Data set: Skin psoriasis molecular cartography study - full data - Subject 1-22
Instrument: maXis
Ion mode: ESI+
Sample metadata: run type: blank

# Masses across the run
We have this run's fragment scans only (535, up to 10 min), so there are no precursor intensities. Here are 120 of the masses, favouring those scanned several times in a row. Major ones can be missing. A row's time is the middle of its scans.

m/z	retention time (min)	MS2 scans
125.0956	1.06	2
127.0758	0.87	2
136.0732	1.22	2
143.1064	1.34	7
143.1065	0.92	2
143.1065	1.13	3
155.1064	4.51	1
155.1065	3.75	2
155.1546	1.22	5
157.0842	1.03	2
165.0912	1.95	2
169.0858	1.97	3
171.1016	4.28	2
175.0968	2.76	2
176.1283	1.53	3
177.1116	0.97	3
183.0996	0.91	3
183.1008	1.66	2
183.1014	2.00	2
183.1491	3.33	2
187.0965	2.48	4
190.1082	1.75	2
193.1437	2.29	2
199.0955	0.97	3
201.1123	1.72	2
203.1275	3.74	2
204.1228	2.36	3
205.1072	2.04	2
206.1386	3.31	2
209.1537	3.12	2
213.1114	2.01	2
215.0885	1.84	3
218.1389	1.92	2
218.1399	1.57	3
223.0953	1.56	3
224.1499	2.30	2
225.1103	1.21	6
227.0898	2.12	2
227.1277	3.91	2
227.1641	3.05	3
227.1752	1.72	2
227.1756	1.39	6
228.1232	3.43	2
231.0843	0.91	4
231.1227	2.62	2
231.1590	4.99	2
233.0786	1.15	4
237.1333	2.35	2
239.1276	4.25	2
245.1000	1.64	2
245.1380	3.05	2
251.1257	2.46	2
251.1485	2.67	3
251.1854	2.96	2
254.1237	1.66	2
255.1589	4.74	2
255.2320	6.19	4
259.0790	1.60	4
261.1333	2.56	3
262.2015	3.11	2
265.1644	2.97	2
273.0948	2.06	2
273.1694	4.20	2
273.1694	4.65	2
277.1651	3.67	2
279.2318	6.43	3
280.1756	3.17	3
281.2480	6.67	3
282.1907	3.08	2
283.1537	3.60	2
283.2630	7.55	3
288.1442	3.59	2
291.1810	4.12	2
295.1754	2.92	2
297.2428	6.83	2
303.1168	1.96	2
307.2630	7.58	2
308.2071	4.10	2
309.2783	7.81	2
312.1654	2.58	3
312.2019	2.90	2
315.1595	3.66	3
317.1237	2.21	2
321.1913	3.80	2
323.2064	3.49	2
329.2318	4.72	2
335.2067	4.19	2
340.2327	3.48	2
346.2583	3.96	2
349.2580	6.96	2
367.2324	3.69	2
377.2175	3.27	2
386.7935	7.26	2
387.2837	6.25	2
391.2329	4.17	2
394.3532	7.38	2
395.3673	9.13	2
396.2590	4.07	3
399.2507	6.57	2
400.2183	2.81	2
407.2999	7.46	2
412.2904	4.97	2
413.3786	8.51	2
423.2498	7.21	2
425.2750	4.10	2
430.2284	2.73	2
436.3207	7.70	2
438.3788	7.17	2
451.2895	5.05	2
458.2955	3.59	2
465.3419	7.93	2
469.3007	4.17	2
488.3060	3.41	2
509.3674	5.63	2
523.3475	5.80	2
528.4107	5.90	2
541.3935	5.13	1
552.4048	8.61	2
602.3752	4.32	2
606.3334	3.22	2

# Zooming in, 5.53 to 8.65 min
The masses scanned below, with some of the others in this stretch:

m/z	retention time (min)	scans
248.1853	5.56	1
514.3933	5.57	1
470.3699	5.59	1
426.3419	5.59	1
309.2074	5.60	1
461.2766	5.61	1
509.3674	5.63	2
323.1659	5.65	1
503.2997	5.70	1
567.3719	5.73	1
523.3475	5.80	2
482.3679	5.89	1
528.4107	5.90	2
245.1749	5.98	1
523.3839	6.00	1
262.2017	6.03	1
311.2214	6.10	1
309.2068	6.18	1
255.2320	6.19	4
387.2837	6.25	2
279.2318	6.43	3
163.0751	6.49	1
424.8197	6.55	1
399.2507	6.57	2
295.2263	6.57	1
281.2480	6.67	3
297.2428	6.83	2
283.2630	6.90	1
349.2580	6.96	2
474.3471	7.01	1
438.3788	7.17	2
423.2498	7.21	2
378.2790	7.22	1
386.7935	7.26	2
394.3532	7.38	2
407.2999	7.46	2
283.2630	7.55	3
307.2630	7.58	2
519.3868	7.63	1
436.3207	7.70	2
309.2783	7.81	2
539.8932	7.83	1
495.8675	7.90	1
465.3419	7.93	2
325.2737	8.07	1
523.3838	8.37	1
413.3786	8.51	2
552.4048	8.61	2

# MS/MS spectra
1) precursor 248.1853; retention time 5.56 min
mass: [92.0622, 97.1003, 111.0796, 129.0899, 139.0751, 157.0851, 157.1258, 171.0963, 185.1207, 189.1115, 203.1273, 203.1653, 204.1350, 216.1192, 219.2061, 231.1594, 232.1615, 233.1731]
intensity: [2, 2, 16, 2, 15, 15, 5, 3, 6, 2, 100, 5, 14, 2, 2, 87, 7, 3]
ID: Ion formula C12H26NO4+; adduct and structure open.
Peak formulas, by exact mass:
- 111.0796 = C7H11O+
- 203.1273 = C10H19O4+ loss of C2H7N
- 203.1653 = C11H23O3+ loss of CH3NO
- 231.1594 = C12H23O4+ loss of NH3

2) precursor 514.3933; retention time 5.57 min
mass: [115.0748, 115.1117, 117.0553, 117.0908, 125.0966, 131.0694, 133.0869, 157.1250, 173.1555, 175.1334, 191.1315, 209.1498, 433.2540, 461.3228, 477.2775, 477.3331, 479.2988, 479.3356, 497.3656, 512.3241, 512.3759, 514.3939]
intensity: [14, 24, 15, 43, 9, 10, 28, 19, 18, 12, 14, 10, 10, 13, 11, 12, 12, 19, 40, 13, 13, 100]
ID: Losses from the precursor: NH3 to 497.3656. By mass alone: 125.0966 C8H13O+. Tentative formulas, best first: C29H56NO4S+, score 0.19.

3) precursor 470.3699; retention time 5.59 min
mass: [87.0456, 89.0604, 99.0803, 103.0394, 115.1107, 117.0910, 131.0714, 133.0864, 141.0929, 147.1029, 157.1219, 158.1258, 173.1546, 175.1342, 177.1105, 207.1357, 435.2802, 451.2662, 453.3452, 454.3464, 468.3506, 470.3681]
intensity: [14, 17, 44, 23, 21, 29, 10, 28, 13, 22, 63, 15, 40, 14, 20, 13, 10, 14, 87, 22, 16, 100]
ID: Best ion formula, uncertain: C23H52NO8+.
Peak formulas, by exact mass:
- 89.0604 = C4H9O2+
- 99.0803 = C6H11O+
- 103.0394 = C4H7O3+
- 115.1107 = C7H15O+
- 117.0910 = C6H13O2+
- 133.0864 = C6H13O3+
- 147.1029 = C10H13N+•
- 157.1219 = C9H17O2+
- 173.1546 = C10H21O2+
- 175.1342 = C12H17N+•
- 453.3452 = C23H49O8+ loss of NH3
- 470.3681 = precursor

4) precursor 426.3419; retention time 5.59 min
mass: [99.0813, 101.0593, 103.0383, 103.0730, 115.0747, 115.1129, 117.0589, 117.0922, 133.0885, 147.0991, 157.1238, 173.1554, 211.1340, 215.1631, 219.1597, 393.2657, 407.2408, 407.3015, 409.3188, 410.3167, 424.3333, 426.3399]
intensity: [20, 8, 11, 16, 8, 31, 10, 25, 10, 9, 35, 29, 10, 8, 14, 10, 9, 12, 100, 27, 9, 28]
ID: By mass alone: 115.1129 C7H15O+, 103.0383 C4H7O3+, 99.0813 C6H11O+.

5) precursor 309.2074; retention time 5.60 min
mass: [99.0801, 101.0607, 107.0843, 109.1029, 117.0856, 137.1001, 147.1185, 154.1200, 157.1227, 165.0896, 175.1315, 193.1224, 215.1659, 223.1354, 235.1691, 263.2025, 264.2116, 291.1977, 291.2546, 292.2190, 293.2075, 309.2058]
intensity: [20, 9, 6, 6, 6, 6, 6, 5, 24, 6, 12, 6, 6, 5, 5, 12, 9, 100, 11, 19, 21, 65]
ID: Best ion formula, uncertain: C18H29O4+.

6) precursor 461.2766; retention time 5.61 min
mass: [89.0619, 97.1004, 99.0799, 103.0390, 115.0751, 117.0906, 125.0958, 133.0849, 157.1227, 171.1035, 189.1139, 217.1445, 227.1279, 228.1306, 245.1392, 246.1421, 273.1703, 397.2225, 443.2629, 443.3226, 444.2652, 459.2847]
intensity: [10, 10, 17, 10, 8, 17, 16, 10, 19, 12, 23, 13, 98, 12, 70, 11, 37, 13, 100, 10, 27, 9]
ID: C23H41O9+; most likely C23H40O9 as [M+H]+. No structure assigned.
Peak formulas, by exact mass:
- 97.1004 = C7H13+
- 99.0799 = C6H11O+
- 103.0390 = C4H7O3+
- 115.0751 = C6H11O2+
- 117.0906 = C6H13O2+
- 125.0958 = C8H13O+
- 133.0849 = C6H13O3+
- 157.1227 = C9H17O2+
- 217.1445 = C11H21O4+
- 227.1279 = C12H19O4+
- 245.1392 = C12H21O5+
- 273.1703 = C14H25O5+
- 397.2225 = C21H33O7+
- 443.2629 = C23H39O8+ loss of H2O

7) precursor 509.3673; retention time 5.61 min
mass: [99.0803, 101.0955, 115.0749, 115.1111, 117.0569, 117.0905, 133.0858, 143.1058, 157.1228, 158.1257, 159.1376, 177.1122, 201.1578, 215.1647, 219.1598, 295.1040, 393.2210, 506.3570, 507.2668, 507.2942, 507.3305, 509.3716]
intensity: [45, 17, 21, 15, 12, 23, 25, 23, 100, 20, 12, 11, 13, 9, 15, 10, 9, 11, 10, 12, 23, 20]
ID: Best ion formula, uncertain: C26H53O9+.
Peak formulas, by exact mass:
- 99.0803 = C6H11O+
- 101.0955 = C6H13O+
- 115.0749 = C6H11O2+
- 115.1111 = C7H15O+
- 117.0905 = C6H13O2+
- 133.0858 = C6H13O3+
- 143.1058 = C8H15O2+
- 157.1228 = C9H17O2+
- 159.1376 = C9H19O2+
- 177.1122 = C8H17O4+
- 215.1647 = C12H23O3+
- 219.1598 = C11H23O4+
- 509.3716 = precursor
Ranked candidates for C26H52O9 [M+H]+:
- CCC(C)C(=O)OCCCOCCCOCCCOCCCOCCCOCCCOCCCO (0.06)
- CCCCCCC(=O)OCCOCCOCCOCCOCCOCCOCCOCC(C)CC (0.05)
- other (0.89)

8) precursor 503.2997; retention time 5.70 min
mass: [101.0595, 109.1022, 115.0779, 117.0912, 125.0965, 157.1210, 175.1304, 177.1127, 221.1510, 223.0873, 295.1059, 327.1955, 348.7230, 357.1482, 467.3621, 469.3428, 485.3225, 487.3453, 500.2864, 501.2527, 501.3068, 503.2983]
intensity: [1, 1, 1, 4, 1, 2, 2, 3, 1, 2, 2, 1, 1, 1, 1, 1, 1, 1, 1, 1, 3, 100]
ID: By mass alone: 109.1022 C8H13+.

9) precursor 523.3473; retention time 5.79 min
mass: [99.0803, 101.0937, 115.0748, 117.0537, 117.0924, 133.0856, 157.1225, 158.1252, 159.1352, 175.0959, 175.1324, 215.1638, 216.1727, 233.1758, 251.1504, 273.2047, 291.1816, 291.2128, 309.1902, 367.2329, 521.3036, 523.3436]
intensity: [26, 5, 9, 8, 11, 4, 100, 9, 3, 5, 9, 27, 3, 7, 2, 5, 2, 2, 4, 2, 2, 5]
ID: C26H51O10+; most likely C26H50O10 as [M+H]+. No structure assigned.
Peak formulas, by exact mass:
- 99.0803 = C6H11O+
- 115.0748 = C6H11O2+
- 117.0537 = C5H9O3+
- 157.1225 = C9H17O2+
- 175.0959 = C8H15O4+
- 175.1324 = C9H19O3+
- 215.1638 = C12H23O3+
- 233.1758 = C12H25O4+
- 273.2047 = C15H29O4+
- 309.1902 = C14H29O7+
- 523.3436 = precursor

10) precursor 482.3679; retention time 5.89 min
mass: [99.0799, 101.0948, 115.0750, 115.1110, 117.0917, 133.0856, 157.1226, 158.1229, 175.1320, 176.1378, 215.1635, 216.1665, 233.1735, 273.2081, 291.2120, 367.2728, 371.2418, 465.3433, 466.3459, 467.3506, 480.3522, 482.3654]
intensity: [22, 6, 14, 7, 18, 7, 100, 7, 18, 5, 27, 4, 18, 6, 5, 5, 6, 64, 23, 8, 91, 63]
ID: C24H52NO8+; most likely C24H48O8 as [M+NH4]+. No structure assigned.
Peak formulas, by exact mass:
- 99.0799 = C6H11O+
- 101.0948 = C6H13O+
- 115.0750 = C6H11O2+
- 115.1110 = C7H15O+
- 117.0917 = C6H13O2+
- 133.0856 = C6H13O3+
- 157.1226 = C9H17O2+
- 175.1320 = C9H19O3+
- 215.1635 = C12H23O3+
- 233.1735 = C12H25O4+
- 465.3433 = C24H49O8+ loss of NH3
- 482.3654 = precursor

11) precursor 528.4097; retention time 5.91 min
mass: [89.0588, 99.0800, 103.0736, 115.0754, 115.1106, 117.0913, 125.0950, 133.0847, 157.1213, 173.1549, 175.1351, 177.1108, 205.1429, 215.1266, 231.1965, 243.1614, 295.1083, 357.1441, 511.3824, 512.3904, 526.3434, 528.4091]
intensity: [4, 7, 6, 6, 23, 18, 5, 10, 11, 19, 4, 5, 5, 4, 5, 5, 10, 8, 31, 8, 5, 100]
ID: [M+NH4]+ of C26H54O9; a weak lead is CCCCCCCCCCOCCOCCOCCOCCOCCOCCOCCOCCO or something close to it.
Peak formulas, by exact mass:
- 89.0588 = C4H9O2+
- 99.0800 = C6H11O+
- 115.0754 = C6H11O2+
- 115.1106 = C7H15O+
- 117.0913 = C6H13O2+
- 125.0950 = C8H13O+
- 133.0847 = C6H13O3+
- 157.1213 = C9H17O2+
- 175.1351 = C12H17N+•
- 177.1108 = C8H17O4+
- 205.1429 = C10H21O4+
- 215.1266 = C11H19O4+
- 231.1965 = C13H27O3+
- 243.1614 = C16H21NO+•
- 511.3824 = C26H55O9+ loss of NH3
- 528.4091 = precursor

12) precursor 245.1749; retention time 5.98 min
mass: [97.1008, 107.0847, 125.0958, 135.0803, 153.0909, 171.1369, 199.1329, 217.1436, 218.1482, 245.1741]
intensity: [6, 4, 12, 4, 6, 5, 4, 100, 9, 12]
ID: Tentative: Diethyl azelate (C13H24O4, [M+H]+), CCOC(=O)CCCCCCCC(=O)OCC, or a close isomer.
Peak formulas, by exact mass:
- 97.1008 = C7H13+
- 107.0847 = C8H11+
- 125.0958 = C8H13O+
- 171.1369 = C10H19O2+ loss of C3H6O2
- 199.1329 = C11H19O3+ loss of C2H6O
- 217.1436 = C11H21O4+ loss of C2H4
- 245.1741 = precursor

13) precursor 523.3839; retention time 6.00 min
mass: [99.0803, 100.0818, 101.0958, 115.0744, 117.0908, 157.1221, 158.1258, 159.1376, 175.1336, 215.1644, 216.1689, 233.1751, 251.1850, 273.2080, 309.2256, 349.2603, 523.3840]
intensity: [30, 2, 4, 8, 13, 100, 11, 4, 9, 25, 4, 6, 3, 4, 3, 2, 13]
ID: Ion formula C27H55O9+; adduct and structure open.
Peak formulas, by exact mass:
- 99.0803 = C6H11O+
- 115.0744 = C6H11O2+
- 117.0908 = C6H13O2+
- 157.1221 = C9H17O2+
- 175.1336 = C9H19O3+
- 215.1644 = C12H23O3+
- 233.1751 = C12H25O4+
- 523.3840 = precursor

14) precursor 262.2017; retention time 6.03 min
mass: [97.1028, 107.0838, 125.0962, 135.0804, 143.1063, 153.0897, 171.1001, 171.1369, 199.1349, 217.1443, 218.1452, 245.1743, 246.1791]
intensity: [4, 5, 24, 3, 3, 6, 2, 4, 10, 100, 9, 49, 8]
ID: Elutes with scan 12, and the two masses fit one molecule, C13H24O4, as [M+H]+ there and [M+NH4]+ here. The ion is then C13H28NO4+.
Peak formulas, by exact mass:
- 125.0962 = C8H13O+
- 171.1369 = C10H19O2+ loss of C3H9NO2
- 217.1443 = C11H21O4+ loss of C2H7N
- 245.1743 = C13H25O4+ loss of NH3
Ranked candidates for C13H24O4 [M+NH4]+:
- Diethyl azelate, CCOC(=O)CCCCCCCC(=O)OCC (0.32)
- other (0.68)

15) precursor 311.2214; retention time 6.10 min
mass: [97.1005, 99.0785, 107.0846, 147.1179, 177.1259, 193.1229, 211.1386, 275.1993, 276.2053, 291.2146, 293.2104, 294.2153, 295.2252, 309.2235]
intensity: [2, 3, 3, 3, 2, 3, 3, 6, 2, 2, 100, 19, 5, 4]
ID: C18H31O4+; most likely C18H30O4 as [M+H]+. No structure assigned.
Peak formulas, by exact mass:
- 275.1993 = C18H27O2+ loss of 2 H2O
- 293.2104 = C18H29O3+ loss of H2O

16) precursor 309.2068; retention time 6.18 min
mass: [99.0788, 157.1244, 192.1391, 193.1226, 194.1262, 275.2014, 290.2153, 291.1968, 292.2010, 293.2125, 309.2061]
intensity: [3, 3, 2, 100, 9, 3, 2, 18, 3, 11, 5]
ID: Tentatively the lipid FA 18:4;O2 (C18H28O4, [M+H]+).
Peak formulas, by exact mass:
- 193.1226 = C12H17O2+
- 291.1968 = C18H27O3+ loss of H2O
- 309.2061 = precursor

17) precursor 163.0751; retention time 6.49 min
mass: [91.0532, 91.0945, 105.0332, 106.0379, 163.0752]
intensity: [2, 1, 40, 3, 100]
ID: Ion formula C10H11O2+; adduct and structure open.
Peak formulas, by exact mass:
- 91.0532 = C7H7+ loss of C3H4O2
- 105.0332 = C7H5O+ loss of C3H6O
- 163.0752 = precursor
Ranked candidates:
- Allyl benzoate, C=CCOC(=O)c1ccccc1 as [M+H]+ (0.24)
- Benzoylacetone, CC(=O)CC(=O)c1ccccc1 as [M+H]+ (0.11)
- 3-hydroxypropyl benzoate, O=C(OCCCO)c1ccccc1 as [M+H-H2O]+ (0.06)
- other (0.59)

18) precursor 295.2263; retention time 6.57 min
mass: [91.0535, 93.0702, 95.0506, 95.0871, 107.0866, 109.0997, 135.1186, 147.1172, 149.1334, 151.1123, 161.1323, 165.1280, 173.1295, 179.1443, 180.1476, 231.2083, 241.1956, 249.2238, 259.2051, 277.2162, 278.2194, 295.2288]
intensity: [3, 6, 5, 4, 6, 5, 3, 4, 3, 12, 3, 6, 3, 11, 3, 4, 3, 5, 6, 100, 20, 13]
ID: C18H31O3+; most likely C18H30O3 as [M+H]+. No structure assigned.
Peak formulas, by exact mass:
- 93.0702 = C7H9+
- 107.0866 = C8H11+
- 151.1123 = C10H15O+
- 165.1280 = C11H17O+
- 179.1443 = C12H19O+
- 259.2051 = C18H27O+ loss of 2 H2O
- 277.2162 = C18H29O2+ loss of H2O
- 295.2288 = precursor

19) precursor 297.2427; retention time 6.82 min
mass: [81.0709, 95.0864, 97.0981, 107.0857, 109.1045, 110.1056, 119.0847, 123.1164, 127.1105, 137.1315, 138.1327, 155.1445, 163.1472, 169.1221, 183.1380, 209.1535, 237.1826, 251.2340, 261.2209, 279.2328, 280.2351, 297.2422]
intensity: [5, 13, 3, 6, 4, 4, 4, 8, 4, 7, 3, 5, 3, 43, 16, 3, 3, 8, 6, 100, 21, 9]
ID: Ion formula C18H33O3+; adduct and structure open.
Peak formulas, by exact mass:
- 81.0709 = C6H9+
- 95.0864 = C7H11+
- 107.0857 = C8H11+
- 123.1164 = C9H15+
- 127.1105 = C8H15O+
- 137.1315 = C10H17+
- 169.1221 = C10H17O2+
- 183.1380 = C11H19O2+
- 261.2209 = C18H29O+ loss of 2 H2O
- 279.2328 = C18H31O2+ loss of H2O
- 297.2422 = precursor

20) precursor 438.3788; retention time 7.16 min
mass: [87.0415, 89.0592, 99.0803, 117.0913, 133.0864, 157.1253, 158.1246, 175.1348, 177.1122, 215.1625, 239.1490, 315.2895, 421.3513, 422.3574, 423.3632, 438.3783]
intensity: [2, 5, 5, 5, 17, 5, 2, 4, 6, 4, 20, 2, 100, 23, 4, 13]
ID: C23H52NO6+; most likely C23H48O6 as [M+NH4]+. No structure assigned.
Peak formulas, by exact mass:
- 99.0803 = C6H11O+
- 117.0913 = C6H13O2+
- 239.1490 = C10H23O6+
- 421.3513 = C23H49O6+ loss of NH3
- 438.3783 = precursor
Ranked candidates for C23H48O6 [M+NH4]+:
- 2-[2-[2-[2-(2-tridecoxyethoxy)ethoxy]ethoxy]ethoxy]ethanol, CCCCCCCCCCCCCOCCOCCOCCOCCOCCO (0.37)
- CCCCCCCCCCC(C)COCCOCCOCCOCCOCCO (in silico) (0.03)
- other (0.60)

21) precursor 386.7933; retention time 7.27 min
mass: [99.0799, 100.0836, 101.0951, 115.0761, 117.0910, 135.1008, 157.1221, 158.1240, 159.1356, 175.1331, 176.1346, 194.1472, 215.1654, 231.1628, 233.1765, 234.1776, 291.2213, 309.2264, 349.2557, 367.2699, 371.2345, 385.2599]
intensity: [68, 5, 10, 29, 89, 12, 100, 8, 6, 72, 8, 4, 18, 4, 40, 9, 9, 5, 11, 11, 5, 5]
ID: By mass alone: 135.1008 C6H15O3+, 115.0761 C6H11O2+.

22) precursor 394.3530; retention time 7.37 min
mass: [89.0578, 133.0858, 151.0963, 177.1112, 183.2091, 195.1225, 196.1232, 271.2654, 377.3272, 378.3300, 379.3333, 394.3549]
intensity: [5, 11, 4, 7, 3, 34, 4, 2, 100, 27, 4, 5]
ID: C21H48NO5+; most likely C21H44O5 as [M+NH4]+. No structure assigned. Likely class: Organooxygen compounds.
Peak formulas, by exact mass:
- 195.1225 = C8H19O5+
- 377.3272 = C21H45O5+ loss of NH3
- 394.3549 = precursor
Ranked candidates for C21H44O5 [M+NH4]+:
- 2-[2-[2-(2-tridecoxyethoxy)ethoxy]ethoxy]ethanol, CCCCCCCCCCCCCOCCOCCOCCOCCO (0.25)
- 2-[2-[2-[2-(11-methyldodecoxy)ethoxy]ethoxy]ethoxy]ethanol, CC(C)CCCCCCCCCCOCCOCCOCCOCCO (0.03)
- other (0.72)

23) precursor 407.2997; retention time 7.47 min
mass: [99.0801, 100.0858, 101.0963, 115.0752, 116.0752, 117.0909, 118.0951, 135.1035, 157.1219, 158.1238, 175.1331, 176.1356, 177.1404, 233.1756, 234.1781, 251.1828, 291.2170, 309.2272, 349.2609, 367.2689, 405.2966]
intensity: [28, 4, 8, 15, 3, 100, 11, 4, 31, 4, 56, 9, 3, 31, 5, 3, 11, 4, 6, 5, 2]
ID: Ion formula C21H43O7+; adduct and structure open.
Peak formulas, by exact mass:
- 99.0801 = C6H11O+
- 101.0963 = C6H13O+
- 115.0752 = C6H11O2+
- 117.0909 = C6H13O2+
- 157.1219 = C9H17O2+
- 175.1331 = C9H19O3+
- 233.1756 = C12H25O4+
- 291.2170 = C15H31O5+
- 349.2609 = C18H37O6+ loss of C3H6O
- 367.2689 = C18H39O7+ loss of C3H4
Ranked candidates:
- PPG (7), CC(O)COC(C)COC(C)COC(C)COC(C)COC(C)COC(C)CO as [M+H-H2O]+ (0.07)
- C=CCOCC(C)OCC(C)OCC(C)OCC(C)OCC(C)OCC(C)O as [M+H]+ (0.03)
- other (0.90)

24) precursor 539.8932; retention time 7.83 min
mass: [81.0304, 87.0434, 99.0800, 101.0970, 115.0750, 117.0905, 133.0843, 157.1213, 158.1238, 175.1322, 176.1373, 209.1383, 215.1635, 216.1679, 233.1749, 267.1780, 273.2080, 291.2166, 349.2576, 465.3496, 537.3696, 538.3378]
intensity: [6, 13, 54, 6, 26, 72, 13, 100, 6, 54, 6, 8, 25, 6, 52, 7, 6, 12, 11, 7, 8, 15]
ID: By mass alone: 101.0970 C6H13O+, 87.0434 C4H7O2+.

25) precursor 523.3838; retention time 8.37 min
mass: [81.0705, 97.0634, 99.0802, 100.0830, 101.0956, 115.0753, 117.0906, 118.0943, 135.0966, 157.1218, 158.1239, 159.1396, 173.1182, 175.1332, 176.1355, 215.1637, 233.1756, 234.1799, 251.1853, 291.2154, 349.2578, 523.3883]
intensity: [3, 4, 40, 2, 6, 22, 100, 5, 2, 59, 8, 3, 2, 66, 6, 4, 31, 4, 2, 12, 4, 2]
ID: C27H55O9+; most likely C27H54O9 as [M+H]+. No structure assigned.
Peak formulas, by exact mass:
- 99.0802 = C6H11O+
- 101.0956 = C6H13O+
- 115.0753 = C6H11O2+
- 117.0906 = C6H13O2+
- 157.1218 = C9H17O2+
- 175.1332 = C9H19O3+
- 215.1637 = C12H23O3+
- 233.1756 = C12H25O4+
- 291.2154 = C15H31O5+
- 523.3883 = precursor

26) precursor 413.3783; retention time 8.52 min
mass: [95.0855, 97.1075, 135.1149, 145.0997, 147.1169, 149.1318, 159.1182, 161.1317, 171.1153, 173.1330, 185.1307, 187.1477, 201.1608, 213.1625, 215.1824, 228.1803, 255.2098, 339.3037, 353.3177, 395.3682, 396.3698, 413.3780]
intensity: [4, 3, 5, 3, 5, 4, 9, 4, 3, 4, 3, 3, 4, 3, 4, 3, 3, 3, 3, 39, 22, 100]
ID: Ion formula C29H49O+; adduct and structure open.
Peak formulas, by exact mass:
- 95.0855 = C7H11+
- 147.1169 = C11H15+
- 149.1318 = C11H17+
- 161.1317 = C12H17+
- 171.1153 = C13H15+
- 173.1330 = C13H17+
- 187.1477 = C14H19+
- 213.1625 = C16H21+
- 255.2098 = C19H27+
- 339.3037 = C25H39+ loss of C4H10O
- 353.3177 = C26H41+ loss of C3H8O
- 395.3682 = C29H47+ loss of H2O
- 413.3780 = precursor

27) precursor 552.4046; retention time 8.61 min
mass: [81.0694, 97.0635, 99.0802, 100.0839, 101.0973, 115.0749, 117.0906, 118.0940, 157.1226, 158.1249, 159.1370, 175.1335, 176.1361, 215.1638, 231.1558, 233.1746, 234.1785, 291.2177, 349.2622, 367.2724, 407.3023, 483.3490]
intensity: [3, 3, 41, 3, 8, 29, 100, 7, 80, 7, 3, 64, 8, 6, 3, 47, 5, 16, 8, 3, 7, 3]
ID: Tentative formulas, best first: C35H54NO4+, score 0.54. Under C35H54NO4+: fragment formulas: 233.1746 C12H25O4+, 215.1638 C12H23O3+, 175.1335 C9H19O3+, 157.1226 C9H17O2+, 117.0906 C6H13O2+, 115.0749 C6H11O2+, 99.0802 C6H11O+.

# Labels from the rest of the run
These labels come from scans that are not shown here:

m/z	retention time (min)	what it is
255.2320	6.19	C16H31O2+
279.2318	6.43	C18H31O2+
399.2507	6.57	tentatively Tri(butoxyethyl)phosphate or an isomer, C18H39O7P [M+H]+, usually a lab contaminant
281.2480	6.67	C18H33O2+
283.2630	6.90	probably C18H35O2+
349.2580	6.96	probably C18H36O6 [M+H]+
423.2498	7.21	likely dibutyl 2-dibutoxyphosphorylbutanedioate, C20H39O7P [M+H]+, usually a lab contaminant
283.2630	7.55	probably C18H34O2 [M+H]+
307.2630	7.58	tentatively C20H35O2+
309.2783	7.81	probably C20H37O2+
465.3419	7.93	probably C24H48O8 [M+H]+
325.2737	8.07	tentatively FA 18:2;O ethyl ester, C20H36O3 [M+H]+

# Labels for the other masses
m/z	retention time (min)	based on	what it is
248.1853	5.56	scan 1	C12H26NO4+
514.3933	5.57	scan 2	unknown
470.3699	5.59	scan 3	tentatively C23H52NO8+
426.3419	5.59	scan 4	unknown
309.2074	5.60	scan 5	tentatively C18H29O4+
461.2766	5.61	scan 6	probably C23H40O9 [M+H]+
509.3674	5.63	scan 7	tentatively C26H53O9+
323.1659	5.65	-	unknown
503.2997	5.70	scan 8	unknown
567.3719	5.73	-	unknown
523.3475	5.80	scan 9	probably C26H50O10 [M+H]+
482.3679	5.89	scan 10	probably C24H48O8 [M+NH4]+
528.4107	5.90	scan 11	tentatively CCCCCCCCCCOCCOCCOCCOCCOCCOCCOCCOCCO or an isomer, C26H54O9 [M+NH4]+, usually a lab contaminant
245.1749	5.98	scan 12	tentatively Diethyl azelate or an isomer, C13H24O4 [M+H]+, usually a lab contaminant
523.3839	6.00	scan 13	C27H55O9+
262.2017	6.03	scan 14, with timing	probably [M+NH4]+ of the molecule that gives 245.1749 (tentatively Diethyl azelate or an isomer), usually a lab contaminant
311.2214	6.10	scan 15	probably C18H30O4 [M+H]+
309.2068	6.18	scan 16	tentatively FA 18:4;O2, C18H28O4 [M+H]+
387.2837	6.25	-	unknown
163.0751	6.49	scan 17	C10H11O2+
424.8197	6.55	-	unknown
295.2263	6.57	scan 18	probably C18H30O3 [M+H]+
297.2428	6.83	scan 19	C18H33O3+
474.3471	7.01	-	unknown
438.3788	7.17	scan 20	probably C23H48O6 [M+NH4]+
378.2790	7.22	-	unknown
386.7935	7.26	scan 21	unknown
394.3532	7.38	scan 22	probably C21H44O5 [M+NH4]+
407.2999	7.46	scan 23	C21H43O7+
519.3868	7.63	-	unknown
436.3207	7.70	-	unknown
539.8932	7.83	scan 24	unknown
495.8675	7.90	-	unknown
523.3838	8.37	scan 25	probably C27H54O9 [M+H]+
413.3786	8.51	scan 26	C29H49O+
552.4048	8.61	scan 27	unknown

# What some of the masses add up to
- At 5.98 min, 2 masses probably come from one molecule, tentatively Diethyl azelate or an isomer (C13H24O4), usually a lab contaminant: 245.1749 [M+H]+ and 262.2017 [M+NH4]+.